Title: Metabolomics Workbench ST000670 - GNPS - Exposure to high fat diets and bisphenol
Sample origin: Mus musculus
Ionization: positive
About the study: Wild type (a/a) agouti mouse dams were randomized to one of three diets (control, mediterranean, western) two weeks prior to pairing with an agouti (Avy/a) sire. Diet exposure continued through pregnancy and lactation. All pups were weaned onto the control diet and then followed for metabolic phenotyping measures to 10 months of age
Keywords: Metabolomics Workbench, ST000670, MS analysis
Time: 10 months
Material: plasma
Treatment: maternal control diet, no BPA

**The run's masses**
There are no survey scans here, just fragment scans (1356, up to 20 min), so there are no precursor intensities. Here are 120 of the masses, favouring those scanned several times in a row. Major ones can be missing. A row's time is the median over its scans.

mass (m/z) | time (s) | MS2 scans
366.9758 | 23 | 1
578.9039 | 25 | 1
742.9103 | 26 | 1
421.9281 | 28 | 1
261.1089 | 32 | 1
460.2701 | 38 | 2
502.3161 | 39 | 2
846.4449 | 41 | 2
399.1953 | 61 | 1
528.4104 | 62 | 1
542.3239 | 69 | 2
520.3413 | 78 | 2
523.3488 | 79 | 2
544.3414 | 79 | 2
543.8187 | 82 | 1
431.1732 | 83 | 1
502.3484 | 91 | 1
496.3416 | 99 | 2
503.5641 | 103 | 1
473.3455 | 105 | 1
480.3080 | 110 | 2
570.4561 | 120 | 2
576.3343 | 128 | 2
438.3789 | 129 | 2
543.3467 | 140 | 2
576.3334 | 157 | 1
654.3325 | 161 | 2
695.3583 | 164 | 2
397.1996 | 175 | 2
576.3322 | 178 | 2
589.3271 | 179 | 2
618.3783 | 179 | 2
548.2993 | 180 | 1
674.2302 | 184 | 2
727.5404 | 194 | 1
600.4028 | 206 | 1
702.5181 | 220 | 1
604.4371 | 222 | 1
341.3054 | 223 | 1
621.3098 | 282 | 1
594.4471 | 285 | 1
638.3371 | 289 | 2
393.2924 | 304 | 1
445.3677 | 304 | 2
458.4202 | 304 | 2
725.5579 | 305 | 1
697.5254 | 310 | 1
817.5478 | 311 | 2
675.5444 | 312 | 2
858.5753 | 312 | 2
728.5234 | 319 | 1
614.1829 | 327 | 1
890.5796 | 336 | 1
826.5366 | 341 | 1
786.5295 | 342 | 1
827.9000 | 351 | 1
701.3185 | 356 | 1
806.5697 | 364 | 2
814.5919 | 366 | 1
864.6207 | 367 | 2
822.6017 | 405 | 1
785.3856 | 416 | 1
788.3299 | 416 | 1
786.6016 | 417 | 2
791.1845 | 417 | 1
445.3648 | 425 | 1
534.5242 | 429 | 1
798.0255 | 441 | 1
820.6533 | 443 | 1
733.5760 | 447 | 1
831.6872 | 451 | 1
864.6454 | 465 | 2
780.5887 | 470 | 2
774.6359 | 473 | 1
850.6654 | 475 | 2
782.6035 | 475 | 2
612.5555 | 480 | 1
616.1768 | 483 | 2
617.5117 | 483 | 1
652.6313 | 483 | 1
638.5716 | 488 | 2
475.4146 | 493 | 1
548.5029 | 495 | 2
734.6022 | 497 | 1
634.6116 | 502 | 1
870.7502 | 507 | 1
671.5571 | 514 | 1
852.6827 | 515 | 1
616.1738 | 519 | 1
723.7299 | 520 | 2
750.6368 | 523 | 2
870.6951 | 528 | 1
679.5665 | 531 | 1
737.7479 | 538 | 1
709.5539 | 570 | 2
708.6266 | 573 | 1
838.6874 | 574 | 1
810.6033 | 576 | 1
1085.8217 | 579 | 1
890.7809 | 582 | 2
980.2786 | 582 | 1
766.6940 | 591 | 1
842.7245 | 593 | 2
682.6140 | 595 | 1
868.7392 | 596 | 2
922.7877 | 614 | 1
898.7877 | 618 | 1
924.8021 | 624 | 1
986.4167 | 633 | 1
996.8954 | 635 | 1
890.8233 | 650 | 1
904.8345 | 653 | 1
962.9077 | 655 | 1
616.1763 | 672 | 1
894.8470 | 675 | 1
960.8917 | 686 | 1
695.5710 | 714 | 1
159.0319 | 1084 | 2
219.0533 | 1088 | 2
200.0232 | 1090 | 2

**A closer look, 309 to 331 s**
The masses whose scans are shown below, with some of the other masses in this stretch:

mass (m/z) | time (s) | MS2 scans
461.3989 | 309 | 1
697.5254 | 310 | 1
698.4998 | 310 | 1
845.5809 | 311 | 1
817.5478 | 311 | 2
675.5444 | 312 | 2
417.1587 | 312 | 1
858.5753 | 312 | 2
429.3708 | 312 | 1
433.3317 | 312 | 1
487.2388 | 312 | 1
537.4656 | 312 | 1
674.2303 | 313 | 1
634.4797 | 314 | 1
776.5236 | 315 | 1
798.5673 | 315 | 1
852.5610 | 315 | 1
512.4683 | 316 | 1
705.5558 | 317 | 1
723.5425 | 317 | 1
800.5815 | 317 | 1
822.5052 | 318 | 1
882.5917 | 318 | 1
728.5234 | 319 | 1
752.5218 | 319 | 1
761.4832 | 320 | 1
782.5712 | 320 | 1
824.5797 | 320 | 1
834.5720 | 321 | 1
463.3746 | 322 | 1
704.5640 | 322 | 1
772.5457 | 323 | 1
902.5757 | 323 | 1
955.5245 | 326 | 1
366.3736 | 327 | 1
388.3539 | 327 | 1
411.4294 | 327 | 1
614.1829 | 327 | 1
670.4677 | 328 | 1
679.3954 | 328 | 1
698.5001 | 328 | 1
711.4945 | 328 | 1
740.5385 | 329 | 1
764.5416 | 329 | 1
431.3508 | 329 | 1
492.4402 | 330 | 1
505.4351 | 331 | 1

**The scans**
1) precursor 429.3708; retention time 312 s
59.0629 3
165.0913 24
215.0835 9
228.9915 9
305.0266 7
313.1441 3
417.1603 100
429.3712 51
The ion is C29H49O2+. This scan alone may not settle the call.

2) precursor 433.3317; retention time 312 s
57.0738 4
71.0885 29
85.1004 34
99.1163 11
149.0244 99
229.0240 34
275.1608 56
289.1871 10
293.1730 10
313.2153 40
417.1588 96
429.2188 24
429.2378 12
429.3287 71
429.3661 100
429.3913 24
Tentative composition C27H45O4+. Much of the strong signal is not assigned to this ion.

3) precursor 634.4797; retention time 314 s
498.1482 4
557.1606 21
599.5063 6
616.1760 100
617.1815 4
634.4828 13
Tentative composition C34H69NO7P+. Much of the strong signal is not assigned to this ion.

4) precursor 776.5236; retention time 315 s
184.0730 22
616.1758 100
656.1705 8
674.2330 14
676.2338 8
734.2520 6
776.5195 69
Tentative composition C44H75NO8P+.

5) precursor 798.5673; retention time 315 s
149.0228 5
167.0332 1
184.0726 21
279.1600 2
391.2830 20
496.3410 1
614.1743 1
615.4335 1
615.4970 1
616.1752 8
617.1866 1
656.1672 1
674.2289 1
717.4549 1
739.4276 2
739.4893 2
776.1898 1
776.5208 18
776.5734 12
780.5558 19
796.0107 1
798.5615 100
Lipid PC 36:4;O (C44H80NO9P, [M+H]+); chains and positions are not fixed.
Annotated peaks: 798.5615 C44H81NO9P+ precursor; 780.5558 C44H79NO8P+ loss of H2O; 739.4893 C41H72O9P+ loss of C3H9N; 615.4970 C39H67O5+; 496.3410 C24H51NO7P+; 391.2830 C24H39O4+; 279.1600 C16H23O4+; 184.0726 C5H15NO4P+; 167.0332 C8H7O4+; 149.0228 C8H5O3+

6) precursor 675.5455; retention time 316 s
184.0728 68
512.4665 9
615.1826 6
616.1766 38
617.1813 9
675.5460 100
Fragments are those of a sphingomyelin. Mass fits SM 32:1;O2, C37H75N2O6P, as [M+H]+. Sum composition; the individual chains are not resolved.
Annotated peaks: 675.5460 C37H76N2O6P+ precursor; 184.0728 C5H15NO4P+

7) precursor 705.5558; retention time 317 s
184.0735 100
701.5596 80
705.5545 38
Likely formula C38H77N2O7P ([M+H]+, ion C38H78N2O7P+).
Annotated peaks: 705.5545 C38H78N2O7P+ precursor; 184.0735 C5H15NO4P+

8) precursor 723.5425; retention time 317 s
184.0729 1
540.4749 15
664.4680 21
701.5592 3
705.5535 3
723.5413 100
Likely formula C39H77N2O6P ([M+Na]+, ion C39H77N2NaO6P+). Class: Sphingolipids.
Annotated peaks: 723.5413 C39H77N2NaO6P+ precursor; 664.4680 C36H68NNaO6P+ loss of C3H9N

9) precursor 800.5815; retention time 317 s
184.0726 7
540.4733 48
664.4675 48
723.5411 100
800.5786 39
Tentative composition C44H83NO9P+. This scan alone may not settle the call.

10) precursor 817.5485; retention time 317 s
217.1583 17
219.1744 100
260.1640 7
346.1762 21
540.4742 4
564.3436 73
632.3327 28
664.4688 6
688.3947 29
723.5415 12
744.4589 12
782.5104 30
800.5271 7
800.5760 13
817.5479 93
Likely formula C48H69N3O7 ([M+NH4]+, ion C48H73N4O7+). Class: Benzene and substituted derivatives.
Structure candidates for C48H69N3O7 [M+NH4]+, most likely first: CC(C)(C)c1cc(Cn2c(=O)n(Cc3cc(C(C)(C)C)c(O)c(C(C)(C)C)c3)c(=O)n(C(O)c3cc(C(C)(C)C)c(O)c(C(C)(C)C)c3)c2=O)cc(C(C)(C)C)c1O (in silico) 0.12; CC(C)(C)c1cc(Cn2c(=O)n(Cc3cc(C(C)(C)C)c(O)c(C(C)(C)C)c3)c(=O)n(Cc3cc(C(C)(C)C)c(O)c(C(C)(C)CO)c3)c2=O)cc(C(C)(C)C)c1O (in silico) 0.04; something else 0.84
Annotated peaks: 817.5479 C48H73N4O7+ precursor; 800.5271 C48H70N3O7+ loss of NH3; 782.5104 C48H68N3O6+ loss of H2O + NH3; 744.4589 C44H62N3O7+ loss of C4H11N; 688.3947 C40H54N3O7+; 632.3327 C36H46N3O7+; 564.3436 C33H46N3O5+; 346.1762 C18H24N3O4+; 260.1640 C16H22NO2+; 219.1744 C15H23O+; 217.1583 C15H21O+

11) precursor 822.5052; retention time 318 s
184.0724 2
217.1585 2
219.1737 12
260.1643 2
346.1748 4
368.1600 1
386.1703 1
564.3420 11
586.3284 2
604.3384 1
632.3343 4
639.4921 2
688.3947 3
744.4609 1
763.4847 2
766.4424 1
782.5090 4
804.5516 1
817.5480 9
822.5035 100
Tentative composition C48H69N3NaO7+.
Structure candidates for C48H69N3O7 [M+Na]+, most likely first: CC(C)(C)c1cc(Cn2c(=O)n(Cc3cc(C(C)(C)C)c(O)c(C(C)(C)C)c3)c(=O)n(C(O)c3cc(C(C)(C)C)c(O)c(C(C)(C)C)c3)c2=O)cc(C(C)(C)C)c1O (in silico) 0.05; CC(C)(C)c1cc(Cn2c(=O)n(Cc3cc(C(C)(C)C)c(O)c(C(C)(C)C)c3)c(=O)n(Cc3cc(C(C)(C)C)c(O)c(C(C)(C)CO)c3)c2=O)cc(C(C)(C)C)c1O (in silico) 0.05; CC(C)(C)c1cc(Cn2c(=O)n(Cc3cc(C(C)(C)C)c(O)c(C(C)(C)C)c3)c(=O)n(Cc3cc(C(C)(C)C)c(O)c(C(C)(C)C)c3O)c2=O)cc(C(C)(C)C)c1O (in silico) 0.03; something else 0.87
Annotated peaks: 822.5035 C48H69N3NaO7+ precursor; 766.4424 C44H61N3NaO7+ loss of C4H8; 217.1585 C15H21O+

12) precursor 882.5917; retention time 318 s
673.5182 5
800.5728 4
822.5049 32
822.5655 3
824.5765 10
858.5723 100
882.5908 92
Tentative composition C46H85NNaO13+. Another ion of the same compound would help confirm this.

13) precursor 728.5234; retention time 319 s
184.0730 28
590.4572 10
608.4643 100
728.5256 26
Likely formula C40H74NO8P ([M+H]+, ion C40H75NO8P+).
Annotated peaks: 728.5256 C40H75NO8P+ precursor; 184.0730 C5H15NO4P+

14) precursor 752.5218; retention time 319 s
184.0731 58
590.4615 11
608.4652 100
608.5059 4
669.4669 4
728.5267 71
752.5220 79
Lipid: PC 34:5 (C42H74NO8P, [M+H]+).
Annotated peaks: 752.5220 C42H75NO8P+ precursor; 669.4669 C41H66O5P+; 184.0731 C5H15NO4P+

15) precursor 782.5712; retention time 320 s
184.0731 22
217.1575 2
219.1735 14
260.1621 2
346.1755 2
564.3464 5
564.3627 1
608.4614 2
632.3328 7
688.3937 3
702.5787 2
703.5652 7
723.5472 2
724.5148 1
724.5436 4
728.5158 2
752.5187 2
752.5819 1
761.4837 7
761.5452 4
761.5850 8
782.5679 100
Likely formula C44H80NO8P ([M+H]+, ion C44H81NO8P+).
Annotated peaks: 782.5679 C44H81NO8P+ precursor; 752.5187 C42H75NO8P+ loss of C2H6; 608.4614 C32H67NO7P+; 564.3627 C28H55NO8P+; 219.1735 C15H23O+; 217.1575 C15H21O+; 184.0731 C5H15NO4P+

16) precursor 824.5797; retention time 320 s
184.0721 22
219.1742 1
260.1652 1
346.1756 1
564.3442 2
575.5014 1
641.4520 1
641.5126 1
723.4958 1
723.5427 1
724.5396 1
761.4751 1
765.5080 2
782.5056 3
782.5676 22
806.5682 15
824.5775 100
Likely formula C46H82NO9P ([M+H]+, ion C46H83NO9P+).
Annotated peaks: 824.5775 C46H83NO9P+ precursor; 806.5682 C46H81NO8P+ loss of H2O; 782.5676 C44H81NO8P+ loss of C2H2O; 765.5080 C43H74O9P+ loss of C3H9N; 723.4958 C41H72O8P+; 641.4520 C36H66O7P+; 575.5014 C37H67O4+; 564.3442 C31H51NO6P+; 219.1742 C15H23O+; 184.0721 C5H15NO4P+

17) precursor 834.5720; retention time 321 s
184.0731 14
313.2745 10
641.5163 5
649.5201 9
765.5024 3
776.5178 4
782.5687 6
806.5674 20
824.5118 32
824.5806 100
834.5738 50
Tentative composition C48H76N5O7+. Another ion of the same compound would help confirm this. Much of the strong signal is not assigned to this ion.

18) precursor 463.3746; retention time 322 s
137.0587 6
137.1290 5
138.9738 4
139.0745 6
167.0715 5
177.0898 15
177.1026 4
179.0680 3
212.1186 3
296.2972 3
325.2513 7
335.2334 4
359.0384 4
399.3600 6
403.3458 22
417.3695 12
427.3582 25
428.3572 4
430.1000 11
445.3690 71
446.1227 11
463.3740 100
Tentative composition C27H52NaO4+. Another ion of the same compound would help confirm this.
Annotated peaks: 463.3740 C27H52NaO4+ precursor; 445.3690 C27H50NaO3+ loss of H2O; 417.3695 C26H50NaO2+ loss of CH2O2; 399.3600 C26H48NaO+ loss of CH2O2 + H2O; 139.0745 C8H11O2+

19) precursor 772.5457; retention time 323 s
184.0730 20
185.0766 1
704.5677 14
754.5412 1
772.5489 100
Likely the lipid PC 34:3;O (C42H78NO9P, [M+H]+).
Annotated peaks: 772.5489 C42H79NO9P+ precursor; 754.5412 C42H77NO8P+ loss of H2O; 184.0730 C5H15NO4P+

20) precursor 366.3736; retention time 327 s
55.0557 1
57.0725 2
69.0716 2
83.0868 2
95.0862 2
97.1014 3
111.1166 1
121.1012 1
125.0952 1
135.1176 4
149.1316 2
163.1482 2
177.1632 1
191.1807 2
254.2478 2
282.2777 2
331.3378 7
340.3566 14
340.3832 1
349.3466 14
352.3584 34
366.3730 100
The ion is C24H48NO+.
Annotated peaks: 366.3730 C24H48NO+ precursor; 352.3584 C23H46NO+ loss of CH2; 349.3466 C24H45O+ loss of NH3; 340.3566 C22H46NO+ loss of C2H2; 331.3378 C24H43+ loss of H2O + NH3; 282.2777 C18H36NO+ loss of C6H12; 254.2478 C16H32NO+; 191.1807 C14H23+; 177.1632 C13H21+; 163.1482 C12H19+; 149.1316 C11H17+; 135.1176 C10H15+; 121.1012 C9H13+; 97.1014 C7H13+; 95.0862 C7H11+; 83.0868 C6H11+

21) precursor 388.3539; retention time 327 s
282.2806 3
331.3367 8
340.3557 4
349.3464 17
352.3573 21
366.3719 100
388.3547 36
The ion is C24H47NNaO+. Another ion of the same compound would help confirm this. Much of the strong signal is not assigned to this ion.

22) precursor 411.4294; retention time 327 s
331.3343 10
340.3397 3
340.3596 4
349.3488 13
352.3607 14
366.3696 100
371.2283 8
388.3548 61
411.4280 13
Tentative composition C26H55N2O+. This scan alone may not settle the call.

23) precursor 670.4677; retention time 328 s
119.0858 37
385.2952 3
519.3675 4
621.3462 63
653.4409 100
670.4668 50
Likely formula C40H60O7 ([M+NH4]+, ion C40H64NO7+). This scan alone may not settle the call.
Annotated peaks: 670.4668 C40H64NO7+ precursor; 653.4409 C40H61O7+ loss of NH3; 119.0858 C9H11+

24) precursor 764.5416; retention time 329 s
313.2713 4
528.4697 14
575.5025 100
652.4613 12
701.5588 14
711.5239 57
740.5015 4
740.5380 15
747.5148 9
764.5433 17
Tentative composition C40H79NO10P+. This scan alone may not settle the call.
Annotated peaks: 764.5433 C40H79NO10P+ precursor; 747.5148 C40H76O10P+ loss of NH3; 575.5025 C37H67O4+

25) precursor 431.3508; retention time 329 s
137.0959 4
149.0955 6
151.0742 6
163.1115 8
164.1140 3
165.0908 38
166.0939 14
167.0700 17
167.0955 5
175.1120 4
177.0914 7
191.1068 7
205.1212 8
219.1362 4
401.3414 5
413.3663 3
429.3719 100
Tentative composition C28H47O3+. This scan alone may not settle the call.

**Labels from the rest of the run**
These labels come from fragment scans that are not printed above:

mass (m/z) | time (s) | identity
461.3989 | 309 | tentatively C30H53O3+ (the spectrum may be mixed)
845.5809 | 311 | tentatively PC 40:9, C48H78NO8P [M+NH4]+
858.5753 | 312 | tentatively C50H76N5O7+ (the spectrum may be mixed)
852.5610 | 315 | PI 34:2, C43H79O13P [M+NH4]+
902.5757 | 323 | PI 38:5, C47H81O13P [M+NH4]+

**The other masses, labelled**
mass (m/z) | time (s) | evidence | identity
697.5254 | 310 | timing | probably [M+Na]+ of the molecule that gives 675.5444 (SM 32:1;O2)
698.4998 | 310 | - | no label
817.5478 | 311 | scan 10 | probably C48H69N3O7 [M+NH4]+
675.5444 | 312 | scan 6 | SM 32:1;O2, C37H75N2O6P [M+H]+
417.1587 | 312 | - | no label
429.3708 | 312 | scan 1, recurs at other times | probably C29H49O2+ (perhaps background, or a peak's tail)
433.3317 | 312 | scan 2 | tentatively C27H45O4+ (the spectrum may be mixed)
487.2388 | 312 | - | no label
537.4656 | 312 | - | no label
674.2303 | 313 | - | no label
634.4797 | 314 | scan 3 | tentatively C34H69NO7P+ (the spectrum may be mixed)
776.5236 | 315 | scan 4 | tentatively C44H75NO8P+
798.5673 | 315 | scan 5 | PC 36:4;O, C44H80NO9P [M+H]+
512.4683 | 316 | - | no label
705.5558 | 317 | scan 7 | probably C38H77N2O7P [M+H]+
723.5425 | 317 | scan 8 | probably C39H77N2O6P [M+Na]+
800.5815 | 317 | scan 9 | tentatively C44H83NO9P+
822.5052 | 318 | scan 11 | tentatively C48H69N3NaO7+
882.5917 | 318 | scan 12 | tentatively C46H85NNaO13+
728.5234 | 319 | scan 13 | probably C40H74NO8P [M+H]+
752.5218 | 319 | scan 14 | PC 34:5, C42H74NO8P [M+H]+
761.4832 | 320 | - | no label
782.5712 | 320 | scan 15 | probably C44H80NO8P [M+H]+
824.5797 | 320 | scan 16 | probably C46H82NO9P [M+H]+
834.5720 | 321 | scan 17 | tentatively C48H76N5O7+ (the spectrum may be mixed)
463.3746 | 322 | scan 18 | tentatively C27H52NaO4+
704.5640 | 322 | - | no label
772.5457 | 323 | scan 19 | likely PC 34:3;O, C42H78NO9P [M+H]+
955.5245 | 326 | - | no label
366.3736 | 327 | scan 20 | C24H48NO+
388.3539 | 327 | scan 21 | probably C24H47NNaO+ (the spectrum may be mixed)
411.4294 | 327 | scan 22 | tentatively C26H55N2O+
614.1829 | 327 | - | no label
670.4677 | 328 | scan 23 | probably C40H60O7 [M+NH4]+
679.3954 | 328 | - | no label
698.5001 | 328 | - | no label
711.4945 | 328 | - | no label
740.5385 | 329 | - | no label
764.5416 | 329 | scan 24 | tentatively C40H79NO10P+
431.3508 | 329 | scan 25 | tentatively C28H47O3+
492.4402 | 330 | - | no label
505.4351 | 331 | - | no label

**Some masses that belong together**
- At 312 s, 2 masses probably come from one molecule, SM 32:1;O2 (C37H75N2O6P): 675.5444 [M+H]+ and 697.5254 [M+Na]+.